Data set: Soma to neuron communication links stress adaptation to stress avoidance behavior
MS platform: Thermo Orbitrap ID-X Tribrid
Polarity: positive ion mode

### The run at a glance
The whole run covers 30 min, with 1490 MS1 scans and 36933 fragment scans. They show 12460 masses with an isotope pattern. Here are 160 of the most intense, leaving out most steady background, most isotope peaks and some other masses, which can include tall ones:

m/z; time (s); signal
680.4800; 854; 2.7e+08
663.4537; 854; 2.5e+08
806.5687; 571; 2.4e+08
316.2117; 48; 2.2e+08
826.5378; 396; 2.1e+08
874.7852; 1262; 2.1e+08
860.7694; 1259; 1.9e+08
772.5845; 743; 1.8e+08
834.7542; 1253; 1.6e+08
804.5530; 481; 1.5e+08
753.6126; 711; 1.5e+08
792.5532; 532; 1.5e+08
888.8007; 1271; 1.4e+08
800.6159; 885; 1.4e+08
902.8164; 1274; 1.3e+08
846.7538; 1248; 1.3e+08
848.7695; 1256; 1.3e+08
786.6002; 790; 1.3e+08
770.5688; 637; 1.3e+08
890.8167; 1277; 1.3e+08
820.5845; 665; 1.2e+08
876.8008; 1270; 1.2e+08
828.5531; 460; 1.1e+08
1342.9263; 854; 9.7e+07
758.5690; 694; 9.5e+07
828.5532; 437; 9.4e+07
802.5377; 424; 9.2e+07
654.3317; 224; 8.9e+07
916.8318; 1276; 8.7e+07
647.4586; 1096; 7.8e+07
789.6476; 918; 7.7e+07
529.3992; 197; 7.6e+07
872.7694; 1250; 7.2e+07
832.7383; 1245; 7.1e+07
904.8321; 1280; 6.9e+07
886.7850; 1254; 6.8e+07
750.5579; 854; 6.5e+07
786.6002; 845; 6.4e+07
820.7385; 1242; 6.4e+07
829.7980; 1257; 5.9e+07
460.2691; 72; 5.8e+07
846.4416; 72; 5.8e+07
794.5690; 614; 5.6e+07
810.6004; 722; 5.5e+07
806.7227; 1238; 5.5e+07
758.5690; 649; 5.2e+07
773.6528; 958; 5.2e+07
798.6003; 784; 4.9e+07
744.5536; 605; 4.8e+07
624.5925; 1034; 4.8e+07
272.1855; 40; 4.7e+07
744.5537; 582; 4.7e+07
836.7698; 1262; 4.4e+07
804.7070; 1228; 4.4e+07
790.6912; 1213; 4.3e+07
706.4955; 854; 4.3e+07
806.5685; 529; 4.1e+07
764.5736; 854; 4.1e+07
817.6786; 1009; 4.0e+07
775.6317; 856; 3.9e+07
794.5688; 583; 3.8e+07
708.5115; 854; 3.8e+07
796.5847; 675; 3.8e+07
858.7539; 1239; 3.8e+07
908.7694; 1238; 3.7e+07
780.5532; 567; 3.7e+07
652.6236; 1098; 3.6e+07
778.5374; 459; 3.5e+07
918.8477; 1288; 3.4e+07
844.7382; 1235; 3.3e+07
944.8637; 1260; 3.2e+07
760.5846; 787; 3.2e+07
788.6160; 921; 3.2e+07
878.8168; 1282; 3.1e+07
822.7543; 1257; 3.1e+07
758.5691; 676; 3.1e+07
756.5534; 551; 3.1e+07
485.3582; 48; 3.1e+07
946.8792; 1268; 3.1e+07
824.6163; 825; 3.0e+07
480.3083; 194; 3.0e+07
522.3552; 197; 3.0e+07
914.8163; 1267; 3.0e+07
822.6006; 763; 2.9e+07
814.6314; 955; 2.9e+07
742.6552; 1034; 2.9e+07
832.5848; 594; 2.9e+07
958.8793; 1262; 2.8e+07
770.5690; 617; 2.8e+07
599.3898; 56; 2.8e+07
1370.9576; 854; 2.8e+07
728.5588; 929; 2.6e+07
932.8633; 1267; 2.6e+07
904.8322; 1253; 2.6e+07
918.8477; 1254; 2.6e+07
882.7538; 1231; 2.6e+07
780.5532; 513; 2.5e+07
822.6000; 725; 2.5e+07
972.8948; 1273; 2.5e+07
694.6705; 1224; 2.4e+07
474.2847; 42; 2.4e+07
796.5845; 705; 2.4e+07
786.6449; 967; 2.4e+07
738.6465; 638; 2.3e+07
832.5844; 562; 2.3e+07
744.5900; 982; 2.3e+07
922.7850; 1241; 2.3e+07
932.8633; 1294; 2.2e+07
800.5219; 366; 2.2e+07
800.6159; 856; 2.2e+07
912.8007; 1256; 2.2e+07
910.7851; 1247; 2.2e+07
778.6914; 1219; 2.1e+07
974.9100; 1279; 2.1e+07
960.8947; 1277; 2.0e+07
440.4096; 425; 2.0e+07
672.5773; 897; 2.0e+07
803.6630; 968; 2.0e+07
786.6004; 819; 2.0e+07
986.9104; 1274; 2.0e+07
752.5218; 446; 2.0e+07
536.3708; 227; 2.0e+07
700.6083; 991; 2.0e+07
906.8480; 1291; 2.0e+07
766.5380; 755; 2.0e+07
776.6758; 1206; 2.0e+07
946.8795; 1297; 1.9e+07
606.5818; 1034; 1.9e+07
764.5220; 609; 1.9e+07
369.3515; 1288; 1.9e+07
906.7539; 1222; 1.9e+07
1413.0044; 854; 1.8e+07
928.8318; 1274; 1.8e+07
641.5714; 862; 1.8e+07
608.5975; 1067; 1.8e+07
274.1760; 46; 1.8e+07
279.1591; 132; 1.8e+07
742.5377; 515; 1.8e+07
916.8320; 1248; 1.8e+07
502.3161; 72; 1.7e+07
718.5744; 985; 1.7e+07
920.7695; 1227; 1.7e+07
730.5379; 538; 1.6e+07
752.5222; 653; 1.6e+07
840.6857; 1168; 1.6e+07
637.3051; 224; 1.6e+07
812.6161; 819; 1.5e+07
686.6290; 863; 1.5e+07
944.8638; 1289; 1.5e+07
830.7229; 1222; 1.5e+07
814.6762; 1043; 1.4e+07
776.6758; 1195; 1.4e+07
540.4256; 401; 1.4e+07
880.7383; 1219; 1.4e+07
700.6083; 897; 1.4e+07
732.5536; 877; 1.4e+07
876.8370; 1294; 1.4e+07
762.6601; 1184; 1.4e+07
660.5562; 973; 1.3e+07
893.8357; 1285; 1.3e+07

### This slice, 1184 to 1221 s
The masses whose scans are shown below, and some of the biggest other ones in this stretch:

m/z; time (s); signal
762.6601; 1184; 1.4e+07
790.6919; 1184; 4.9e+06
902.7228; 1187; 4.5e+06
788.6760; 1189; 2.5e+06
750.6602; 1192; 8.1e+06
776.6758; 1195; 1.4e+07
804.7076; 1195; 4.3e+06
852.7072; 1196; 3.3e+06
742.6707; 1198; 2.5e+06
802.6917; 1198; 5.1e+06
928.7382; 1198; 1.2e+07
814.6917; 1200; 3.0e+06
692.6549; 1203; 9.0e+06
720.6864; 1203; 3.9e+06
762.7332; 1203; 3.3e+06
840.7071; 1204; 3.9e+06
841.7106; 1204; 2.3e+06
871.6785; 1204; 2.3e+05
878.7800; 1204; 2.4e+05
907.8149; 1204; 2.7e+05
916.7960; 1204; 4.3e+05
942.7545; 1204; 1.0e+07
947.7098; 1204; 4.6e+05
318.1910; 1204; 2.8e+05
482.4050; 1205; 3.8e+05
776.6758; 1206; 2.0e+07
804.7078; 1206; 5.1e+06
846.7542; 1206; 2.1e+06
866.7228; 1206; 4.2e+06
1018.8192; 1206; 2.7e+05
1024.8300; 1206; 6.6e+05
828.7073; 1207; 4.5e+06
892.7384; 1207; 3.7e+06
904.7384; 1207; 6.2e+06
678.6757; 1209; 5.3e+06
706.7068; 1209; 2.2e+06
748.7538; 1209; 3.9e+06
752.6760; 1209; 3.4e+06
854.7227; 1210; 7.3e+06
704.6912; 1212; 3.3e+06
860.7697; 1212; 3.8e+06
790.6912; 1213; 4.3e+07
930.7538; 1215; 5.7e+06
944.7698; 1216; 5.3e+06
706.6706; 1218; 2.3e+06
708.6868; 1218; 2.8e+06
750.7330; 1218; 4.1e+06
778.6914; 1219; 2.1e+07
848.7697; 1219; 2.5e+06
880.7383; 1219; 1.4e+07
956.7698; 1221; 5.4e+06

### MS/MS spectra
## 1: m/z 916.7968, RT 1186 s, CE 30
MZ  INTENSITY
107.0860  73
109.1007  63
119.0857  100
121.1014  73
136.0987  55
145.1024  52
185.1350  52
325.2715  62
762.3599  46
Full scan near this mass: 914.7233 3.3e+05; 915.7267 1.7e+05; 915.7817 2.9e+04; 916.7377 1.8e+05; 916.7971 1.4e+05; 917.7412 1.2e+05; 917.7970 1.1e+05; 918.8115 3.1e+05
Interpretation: [M+NH4]+ of C57H102O7; a weak lead is CCCCCCCCCCCCCCCCCCCCCC(=O)OCC1OC(OC2CCC3(C)C(=CCC4C3CCC3(C)C(C(C)CCC(CC)C(C)C)CCC43)C2)C(O)C(O)C1O or something close to it. The spectrum may be mixed.
Assigned peaks: 107.0860: C8H11+; 109.1007: C8H13+; 119.0857: C9H11+; 121.1014: C9H13+

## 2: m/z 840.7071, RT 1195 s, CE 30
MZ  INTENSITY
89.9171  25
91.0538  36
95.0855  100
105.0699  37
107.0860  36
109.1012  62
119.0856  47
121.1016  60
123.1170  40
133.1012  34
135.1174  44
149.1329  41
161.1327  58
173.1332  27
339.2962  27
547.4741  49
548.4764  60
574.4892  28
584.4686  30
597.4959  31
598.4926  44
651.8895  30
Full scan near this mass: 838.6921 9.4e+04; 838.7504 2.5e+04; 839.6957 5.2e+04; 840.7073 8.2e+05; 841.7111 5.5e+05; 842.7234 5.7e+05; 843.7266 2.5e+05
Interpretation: Composition C53H94NO6+; not identified further. Class: Glycerolipids.
Assigned peaks: 91.0538: C7H7+; 95.0855: C7H11+; 105.0699: C8H9+; 107.0860: C8H11+; 109.1012: C8H13+; 119.0856: C9H11+; 121.1016: C9H13+; 123.1170: C9H15+; 133.1012: C10H13+; 135.1174: C10H15+; 149.1329: C11H17+; 161.1327: C12H17+; 547.4741: C38H61NO+•

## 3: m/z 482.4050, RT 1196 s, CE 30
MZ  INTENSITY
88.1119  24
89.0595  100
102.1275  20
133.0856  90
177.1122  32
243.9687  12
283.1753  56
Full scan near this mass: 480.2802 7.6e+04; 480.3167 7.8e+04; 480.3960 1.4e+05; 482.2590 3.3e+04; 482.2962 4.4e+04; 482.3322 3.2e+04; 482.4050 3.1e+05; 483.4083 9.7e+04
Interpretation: Composition C25H56NO7+; not identified further. Class: Organooxygen compounds.
Assigned peaks: 283.1753: C12H27O7+

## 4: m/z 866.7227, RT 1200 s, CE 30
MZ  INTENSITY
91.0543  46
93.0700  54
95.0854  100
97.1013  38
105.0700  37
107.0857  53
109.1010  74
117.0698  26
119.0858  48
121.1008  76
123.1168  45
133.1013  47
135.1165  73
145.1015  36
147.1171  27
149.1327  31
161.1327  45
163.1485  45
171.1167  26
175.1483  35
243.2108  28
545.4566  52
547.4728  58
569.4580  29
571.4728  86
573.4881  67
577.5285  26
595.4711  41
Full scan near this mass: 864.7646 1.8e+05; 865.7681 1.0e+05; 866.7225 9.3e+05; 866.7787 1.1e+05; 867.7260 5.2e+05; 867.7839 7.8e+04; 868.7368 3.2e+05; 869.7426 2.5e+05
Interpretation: Lipid: TG 52:7 (C55H92O6, [M+NH4]+). Sum composition; the individual chains are not resolved.
Assigned peaks: 91.0543: C7H7+; 93.0700: C7H9+; 95.0854: C7H11+; 97.1013: C7H13+; 105.0700: C8H9+; 107.0857: C8H11+; 109.1010: C8H13+; 117.0698: C9H9+; 119.0858: C9H11+; 121.1008: C9H13+; 123.1168: C9H15+; 133.1013: C10H13+; 135.1165: C10H15+; 145.1015: C11H13+; 147.1171: C11H15+; 149.1327: C11H17+; 161.1327: C12H17+; 163.1485: C12H19+; 171.1167: C13H15+; 175.1483: C13H19+; 243.2108: C18H27+; 545.4566: C35H61O4+; 547.4728: C35H63O4+; 571.4728: C37H63O4+; 573.4881: C37H65O4+; 595.4711: C39H63O4+

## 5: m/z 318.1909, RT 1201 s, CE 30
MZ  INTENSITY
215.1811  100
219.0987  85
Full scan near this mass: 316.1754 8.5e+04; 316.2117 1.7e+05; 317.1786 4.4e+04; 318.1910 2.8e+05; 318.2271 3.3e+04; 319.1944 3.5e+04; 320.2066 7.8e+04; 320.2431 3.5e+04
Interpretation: Best ion formula, uncertain: C15H28NO6+. A better scan would help confirm this. Some main peaks are unassigned, so the spectrum may be mixed.

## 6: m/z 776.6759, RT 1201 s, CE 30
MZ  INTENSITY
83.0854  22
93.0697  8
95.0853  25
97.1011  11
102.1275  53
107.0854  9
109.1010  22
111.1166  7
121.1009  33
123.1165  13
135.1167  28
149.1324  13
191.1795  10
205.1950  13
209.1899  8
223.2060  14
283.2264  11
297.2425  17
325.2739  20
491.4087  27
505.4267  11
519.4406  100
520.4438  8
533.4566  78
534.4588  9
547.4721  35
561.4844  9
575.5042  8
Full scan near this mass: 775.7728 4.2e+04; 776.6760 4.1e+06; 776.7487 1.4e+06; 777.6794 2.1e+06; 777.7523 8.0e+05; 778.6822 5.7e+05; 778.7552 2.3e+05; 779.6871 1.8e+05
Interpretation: Composition C48H90NO6+; not identified further. Class: Glycerolipids.
Assigned peaks: 83.0854: C6H11+; 93.0697: C7H9+; 95.0853: C7H11+; 97.1011: C7H13+; 107.0854: C8H11+; 109.1010: C8H13+; 111.1166: C8H15+; 121.1009: C9H13+; 123.1165: C9H15+; 135.1167: C10H15+; 149.1324: C11H17+; 191.1795: C14H23+; 205.1950: C15H25+; 209.1899: C14H25O+; 223.2060: C15H27O+; 283.2264: C17H31O3+; 297.2425: C18H33O3+; 325.2739: C20H37O3+; 491.4087: C31H55O4+; 519.4406: C33H59O4+; 533.4566: C34H61O4+; 547.4721: C35H63O4+; 575.5042: C37H67O4+

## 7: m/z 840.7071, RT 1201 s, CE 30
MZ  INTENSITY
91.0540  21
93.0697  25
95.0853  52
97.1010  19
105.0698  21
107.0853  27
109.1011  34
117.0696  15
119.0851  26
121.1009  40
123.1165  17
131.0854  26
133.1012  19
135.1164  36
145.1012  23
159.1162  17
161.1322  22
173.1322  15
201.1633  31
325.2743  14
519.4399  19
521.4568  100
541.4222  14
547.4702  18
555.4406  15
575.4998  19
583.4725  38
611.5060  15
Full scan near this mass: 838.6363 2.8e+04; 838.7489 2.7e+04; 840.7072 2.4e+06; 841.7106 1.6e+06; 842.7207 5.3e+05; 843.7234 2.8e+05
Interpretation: Level 3: TG 50:6 | C53H90O6 | [M+NH4]+. Sum composition; the individual chains are not resolved.
Assigned peaks: 91.0540: C7H7+; 93.0697: C7H9+; 95.0853: C7H11+; 97.1010: C7H13+; 105.0698: C8H9+; 107.0853: C8H11+; 109.1011: C8H13+; 117.0696: C9H9+; 119.0851: C9H11+; 121.1009: C9H13+; 123.1165: C9H15+; 131.0854: C10H11+; 133.1012: C10H13+; 135.1164: C10H15+; 145.1012: C11H13+; 159.1162: C12H15+; 161.1322: C12H17+; 173.1322: C13H17+; 201.1633: C15H21+; 519.4399: C33H59O4+; 521.4568: C33H61O4+; 547.4702: C35H63O4+; 555.4406: C36H59O4+; 583.4725: C38H63O4+

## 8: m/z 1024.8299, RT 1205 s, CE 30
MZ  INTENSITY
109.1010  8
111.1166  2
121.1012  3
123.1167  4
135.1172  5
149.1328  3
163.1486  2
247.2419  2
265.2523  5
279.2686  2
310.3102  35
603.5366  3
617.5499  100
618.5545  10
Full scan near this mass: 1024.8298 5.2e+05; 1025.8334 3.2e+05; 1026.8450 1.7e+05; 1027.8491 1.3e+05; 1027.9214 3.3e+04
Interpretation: Ion C60H115NO9P+, likely [M+H]+ of C60H114NO9P; structure open. Class: Glycerophospholipids.
Structure candidates for C60H114NO9P [M+H]+, most likely first: CCCCCCCCC=CCCCCCCCC(=O)OC(COC(=O)CCCCCCCC=CCCCCCCCCC)COP(=O)(O)OCCNC(=O)CCCCCCCCCCCCCCCCC (in silico), p=0.06; CCCCCCCCC=CCCCCCCCC(=O)OCC(COP(=O)(O)OCCNC(=O)CCCCCCCCCCCCCCCCC)OC(=O)CCCCCCCC=CCCCCCCCCC (in silico), p=0.05; none of these, p=0.89
Assigned peaks: 109.1010: C8H13+; 123.1167: C9H15+; 135.1172: C10H15+; 265.2523: C18H33O+; 310.3102: C20H40NO+; 617.5499: C40H73O4+

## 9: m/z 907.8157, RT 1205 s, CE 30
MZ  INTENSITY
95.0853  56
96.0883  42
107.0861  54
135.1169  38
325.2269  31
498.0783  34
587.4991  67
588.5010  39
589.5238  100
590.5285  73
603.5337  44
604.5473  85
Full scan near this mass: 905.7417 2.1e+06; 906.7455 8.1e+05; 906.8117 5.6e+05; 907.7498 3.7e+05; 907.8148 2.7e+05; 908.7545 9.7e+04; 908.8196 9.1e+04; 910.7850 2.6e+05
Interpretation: Composition C56H108NO7+; not identified further. The selected precursor is its M+1 isotope peak. The spectrum may be mixed.

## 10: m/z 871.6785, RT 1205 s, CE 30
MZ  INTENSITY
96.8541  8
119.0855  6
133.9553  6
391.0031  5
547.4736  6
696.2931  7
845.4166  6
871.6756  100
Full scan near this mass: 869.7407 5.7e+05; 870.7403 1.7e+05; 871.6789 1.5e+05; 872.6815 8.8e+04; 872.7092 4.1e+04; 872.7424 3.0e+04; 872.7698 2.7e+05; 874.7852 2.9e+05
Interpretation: Best ion formula, uncertain: C55H92NaO6+. This ion alone may not settle the call.

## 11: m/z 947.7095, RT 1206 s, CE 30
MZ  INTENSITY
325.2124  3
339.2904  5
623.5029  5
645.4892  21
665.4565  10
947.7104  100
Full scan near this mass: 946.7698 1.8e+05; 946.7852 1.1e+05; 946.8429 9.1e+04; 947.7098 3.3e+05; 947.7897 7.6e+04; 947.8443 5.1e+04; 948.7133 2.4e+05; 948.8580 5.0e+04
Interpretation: Composition C61H96NaO6+; not identified further.

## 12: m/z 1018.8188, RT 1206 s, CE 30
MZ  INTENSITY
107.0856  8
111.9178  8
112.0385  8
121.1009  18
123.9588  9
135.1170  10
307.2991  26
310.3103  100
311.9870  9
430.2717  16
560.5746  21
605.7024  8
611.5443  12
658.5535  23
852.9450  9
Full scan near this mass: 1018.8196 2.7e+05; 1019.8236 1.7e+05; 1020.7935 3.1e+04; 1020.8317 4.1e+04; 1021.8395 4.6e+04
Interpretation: [M+H]+ of C61H112NO8P; a weak lead is CCC=CCC=CCC=CCC=CCCCCCCC(=O)OC(COCCCCCCCCCCCCC=CCCCC)COP(=O)(O)OCCNC(=O)CCCCCCCCCCCCCCCCC or something close to it. A better scan would help confirm this.
Structure candidates for C61H112NO8P [M+H]+, most likely first: CCC=CCC=CCC=CCC=CCCCCCCC(=O)OC(COCCCCCCCCCCCCC=CCCCC)COP(=O)(O)OCCNC(=O)CCCCCCCCCCCCCCCCC, p=0.10; CCC=CCC=CCC=CCC=CCC=CCCCCCCCCCCCCCCCCCCCCCC(=O)OCC(O)COP(=O)(O)OCCNC(=O)CCCCCCCCCCCCCCCCC, p=0.04; CCC=CCC=CCC=CCC=CCC=CCCCCCC(=O)OC(COCCCCCCCCCCCCCCCC)COP(=O)(O)OCCNC(=O)CCCCCCCCCCCCCCCCC, p=0.03; none of these, p=0.83
Assigned peaks: 107.0856: C8H11+; 112.0385: C5H6NO2+; 121.1009: C9H13+; 135.1170: C10H15+; 307.2991: C21H39O+; 310.3103: C20H40NO+; 430.2717: C22H41NO5P+; 560.5746: C38H74NO+; 658.5535: C38H77NO5P+

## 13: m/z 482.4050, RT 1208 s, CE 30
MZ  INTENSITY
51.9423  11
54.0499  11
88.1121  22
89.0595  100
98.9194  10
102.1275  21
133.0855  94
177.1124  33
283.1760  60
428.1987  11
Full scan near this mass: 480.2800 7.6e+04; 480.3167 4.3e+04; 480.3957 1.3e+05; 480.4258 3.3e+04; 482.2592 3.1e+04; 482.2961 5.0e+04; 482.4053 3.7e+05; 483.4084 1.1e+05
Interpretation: Composition C25H56NO7+; not identified further. Class: Organooxygen compounds.

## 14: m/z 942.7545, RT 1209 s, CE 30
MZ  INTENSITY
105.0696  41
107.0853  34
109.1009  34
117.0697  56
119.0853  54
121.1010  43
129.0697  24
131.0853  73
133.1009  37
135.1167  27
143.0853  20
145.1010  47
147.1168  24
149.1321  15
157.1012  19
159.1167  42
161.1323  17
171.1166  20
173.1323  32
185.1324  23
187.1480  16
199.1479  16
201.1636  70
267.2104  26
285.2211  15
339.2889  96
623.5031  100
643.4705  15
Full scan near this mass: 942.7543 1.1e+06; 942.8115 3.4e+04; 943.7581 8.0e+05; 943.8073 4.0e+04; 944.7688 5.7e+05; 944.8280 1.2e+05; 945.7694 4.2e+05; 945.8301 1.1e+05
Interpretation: Level 3: TG 58:11 | C61H96O6 | [M+NH4]+.
Assigned peaks: 105.0696: C8H9+; 107.0853: C8H11+; 109.1009: C8H13+; 117.0697: C9H9+; 119.0853: C9H11+; 121.1010: C9H13+; 129.0697: C10H9+; 131.0853: C10H11+; 133.1009: C10H13+; 135.1167: C10H15+; 143.0853: C11H11+; 145.1010: C11H13+; 147.1168: C11H15+; 149.1321: C11H17+; 157.1012: C12H13+; 159.1167: C12H15+; 161.1323: C12H17+; 171.1166: C13H15+; 173.1323: C13H17+; 185.1324: C14H17+; 187.1480: C14H19+; 199.1479: C15H19+; 201.1636: C15H21+; 267.2104: C20H27+; 285.2211: C20H29O+; 339.2889: C21H39O3+; 623.5031: C41H67O4+; 643.4705: C43H63O4+

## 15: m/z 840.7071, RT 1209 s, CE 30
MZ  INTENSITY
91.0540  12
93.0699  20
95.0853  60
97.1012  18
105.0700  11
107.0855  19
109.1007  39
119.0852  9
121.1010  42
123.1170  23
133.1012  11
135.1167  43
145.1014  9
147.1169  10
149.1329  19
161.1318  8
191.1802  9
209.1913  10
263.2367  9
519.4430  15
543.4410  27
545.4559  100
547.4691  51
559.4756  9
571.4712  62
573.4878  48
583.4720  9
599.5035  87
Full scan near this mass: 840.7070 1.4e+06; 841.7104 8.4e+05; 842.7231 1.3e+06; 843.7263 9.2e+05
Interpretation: Ion C53H94NO6+, likely [M+NH4]+ of C53H90O6; structure open. Class: Glycerolipids.
Assigned peaks: 91.0540: C7H7+; 93.0699: C7H9+; 95.0853: C7H11+; 97.1012: C7H13+; 105.0700: C8H9+; 107.0855: C8H11+; 109.1007: C8H13+; 119.0852: C9H11+; 121.1010: C9H13+; 123.1170: C9H15+; 133.1012: C10H13+; 135.1167: C10H15+; 145.1014: C11H13+; 147.1169: C11H15+; 149.1329: C11H17+; 161.1318: C12H17+; 263.2367: C18H31O+; 519.4430: C36H57NO+•; 543.4410: C35H59O4+; 545.4559: C35H61O4+; 571.4712: C37H63O4+; 573.4878: C37H65O4+; 583.4720: C38H63O4+; 599.5035: C39H67O4+

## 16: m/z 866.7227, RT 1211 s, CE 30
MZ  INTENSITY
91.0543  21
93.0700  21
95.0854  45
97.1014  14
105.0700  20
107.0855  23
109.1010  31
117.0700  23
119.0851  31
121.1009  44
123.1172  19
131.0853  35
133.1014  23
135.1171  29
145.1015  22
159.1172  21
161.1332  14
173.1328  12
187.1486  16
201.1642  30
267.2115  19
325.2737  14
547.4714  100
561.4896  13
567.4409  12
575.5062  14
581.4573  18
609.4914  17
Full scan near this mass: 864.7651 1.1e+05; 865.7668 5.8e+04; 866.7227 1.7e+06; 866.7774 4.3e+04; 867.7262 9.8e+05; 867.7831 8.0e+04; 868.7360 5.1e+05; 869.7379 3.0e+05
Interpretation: [M+NH4]+ of TG 52:7, C55H92O6 (rule-based lipid annotation). Sum composition; the individual chains are not resolved.
Assigned peaks: 91.0543: C7H7+; 93.0700: C7H9+; 95.0854: C7H11+; 97.1014: C7H13+; 105.0700: C8H9+; 107.0855: C8H11+; 109.1010: C8H13+; 117.0700: C9H9+; 119.0851: C9H11+; 121.1009: C9H13+; 123.1172: C9H15+; 131.0853: C10H11+; 133.1014: C10H13+; 135.1171: C10H15+; 145.1015: C11H13+; 159.1172: C12H15+; 161.1332: C12H17+; 173.1328: C13H17+; 187.1486: C14H19+; 201.1642: C15H21+; 325.2737: C20H37O3+; 547.4714: C35H63O4+; 561.4896: C39H63NO+•; 567.4409: C37H59O4+; 575.5062: C40H65NO+•

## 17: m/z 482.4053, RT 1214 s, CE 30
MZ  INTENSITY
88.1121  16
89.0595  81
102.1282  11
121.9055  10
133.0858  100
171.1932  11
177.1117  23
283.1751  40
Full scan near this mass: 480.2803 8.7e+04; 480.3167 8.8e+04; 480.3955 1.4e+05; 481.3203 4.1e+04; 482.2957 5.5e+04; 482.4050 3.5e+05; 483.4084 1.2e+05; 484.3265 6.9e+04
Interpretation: Ion C25H56NO7+, likely [M+NH4]+ of C25H52O7; structure open. Class: Organooxygen compounds.
Structure candidates for C25H52O7 [M+NH4]+, most likely first: CCCCCCCCCCCCCOCCOCCOCCOCCOCCOCCO, p=0.28; CCCCCCCCCCCC(C)OCCOCCOCCOCCOCCOCCO (in silico), p=0.06; none of these, p=0.66
Assigned peaks: 283.1751: C12H27O7+

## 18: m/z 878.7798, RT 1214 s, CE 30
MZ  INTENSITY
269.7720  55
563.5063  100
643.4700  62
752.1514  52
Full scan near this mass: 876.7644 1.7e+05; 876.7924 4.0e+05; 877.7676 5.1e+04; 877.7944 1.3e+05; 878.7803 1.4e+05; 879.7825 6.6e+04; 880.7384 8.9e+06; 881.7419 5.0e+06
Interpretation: Best ion formula, uncertain: C54H104NO7+. A better scan would help confirm this. Some main peaks are unassigned, so the spectrum may be mixed.

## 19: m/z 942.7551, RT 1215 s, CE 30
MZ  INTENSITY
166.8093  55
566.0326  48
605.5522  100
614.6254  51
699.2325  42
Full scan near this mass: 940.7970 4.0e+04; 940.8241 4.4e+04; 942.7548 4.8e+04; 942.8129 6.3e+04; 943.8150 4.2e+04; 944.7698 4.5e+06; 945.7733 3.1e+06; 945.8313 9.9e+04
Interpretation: Best ion formula, uncertain: C61H100NO6+. A better scan would help confirm this. The spectrum may be mixed.

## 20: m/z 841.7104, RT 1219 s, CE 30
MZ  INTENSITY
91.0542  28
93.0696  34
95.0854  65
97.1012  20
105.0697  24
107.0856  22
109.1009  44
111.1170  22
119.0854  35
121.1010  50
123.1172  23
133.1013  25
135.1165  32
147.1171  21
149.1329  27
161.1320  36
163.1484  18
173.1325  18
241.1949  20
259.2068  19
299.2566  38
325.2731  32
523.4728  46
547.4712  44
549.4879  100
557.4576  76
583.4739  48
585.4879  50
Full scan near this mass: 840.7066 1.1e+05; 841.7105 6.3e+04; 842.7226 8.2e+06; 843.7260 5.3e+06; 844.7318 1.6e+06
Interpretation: Best ion formula, uncertain: C53H94NO6+. The selected precursor is its M+1 isotope peak.

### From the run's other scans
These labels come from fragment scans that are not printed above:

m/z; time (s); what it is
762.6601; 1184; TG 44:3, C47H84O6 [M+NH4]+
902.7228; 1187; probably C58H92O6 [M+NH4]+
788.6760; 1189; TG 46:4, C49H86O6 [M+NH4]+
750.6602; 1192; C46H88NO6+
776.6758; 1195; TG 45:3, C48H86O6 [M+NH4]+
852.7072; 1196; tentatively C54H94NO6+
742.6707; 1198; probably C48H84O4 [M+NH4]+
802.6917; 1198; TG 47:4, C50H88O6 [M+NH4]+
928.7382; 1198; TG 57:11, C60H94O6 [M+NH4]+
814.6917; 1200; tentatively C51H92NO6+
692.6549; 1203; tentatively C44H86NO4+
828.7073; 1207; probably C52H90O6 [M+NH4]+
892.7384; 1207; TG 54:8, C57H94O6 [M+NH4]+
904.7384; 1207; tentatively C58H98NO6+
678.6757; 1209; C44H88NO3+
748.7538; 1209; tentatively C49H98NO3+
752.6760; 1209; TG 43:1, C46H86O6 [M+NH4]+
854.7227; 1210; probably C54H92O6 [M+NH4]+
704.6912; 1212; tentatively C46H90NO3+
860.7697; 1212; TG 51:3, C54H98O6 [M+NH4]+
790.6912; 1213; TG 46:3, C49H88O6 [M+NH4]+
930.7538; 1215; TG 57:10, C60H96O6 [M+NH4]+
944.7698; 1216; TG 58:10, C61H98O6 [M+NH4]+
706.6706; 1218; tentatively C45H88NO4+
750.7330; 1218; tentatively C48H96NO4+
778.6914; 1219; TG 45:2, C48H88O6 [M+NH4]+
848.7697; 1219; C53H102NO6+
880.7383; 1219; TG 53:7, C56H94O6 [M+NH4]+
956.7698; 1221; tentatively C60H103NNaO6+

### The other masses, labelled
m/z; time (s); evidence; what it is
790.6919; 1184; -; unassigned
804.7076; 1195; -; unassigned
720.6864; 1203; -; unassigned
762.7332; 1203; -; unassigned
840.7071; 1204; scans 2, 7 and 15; TG 50:6, C53H90O6 [M+NH4]+
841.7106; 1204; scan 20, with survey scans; probably an isotope peak of 840.7071
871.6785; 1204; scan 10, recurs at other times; tentatively C55H92NaO6+ (perhaps background, or a peak's tail)
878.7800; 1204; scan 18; tentatively C54H104NO7+ (the spectrum may be mixed)
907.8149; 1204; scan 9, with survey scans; probably an isotope peak of 906.8118
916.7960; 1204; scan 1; tentatively CCCCCCCCCCCCCCCCCCCCCC(=O)OCC1OC(OC2CCC3(C)C(=CCC4C3CCC3(C)C(C(C)CCC(CC)C(C)C)CCC43)C2)C(O)C(O)C1O or an isomer, C57H102O7 [M+NH4]+ (the spectrum may be mixed)
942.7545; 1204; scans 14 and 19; TG 58:11, C61H96O6 [M+NH4]+
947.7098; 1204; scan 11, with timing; probably [M+Na]+ of the molecule that gives 942.7545 (TG 58:11)
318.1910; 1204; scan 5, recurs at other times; tentatively C15H28NO6+ (the spectrum may be mixed) (perhaps background, or a peak's tail)
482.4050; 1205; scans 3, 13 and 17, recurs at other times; probably C25H52O7 [M+NH4]+ (perhaps background, or a peak's tail)
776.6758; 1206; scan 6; C48H90NO6+
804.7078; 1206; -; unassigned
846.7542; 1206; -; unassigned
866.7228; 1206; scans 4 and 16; TG 52:7, C55H92O6 [M+NH4]+
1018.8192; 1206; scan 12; tentatively CCC=CCC=CCC=CCC=CCCCCCCC(=O)OC(COCCCCCCCCCCCCC=CCCCC)COP(=O)(O)OCCNC(=O)CCCCCCCCCCCCCCCCC or an isomer, C61H112NO8P [M+H]+
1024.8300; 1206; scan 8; probably C60H114NO9P [M+H]+
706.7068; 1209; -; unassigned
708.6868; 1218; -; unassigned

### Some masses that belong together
- At 1204 s, 2 masses probably come from one molecule, TG 58:11 (C61H96O6): 942.7545 [M+NH4]+ and 947.7098 [M+Na]+.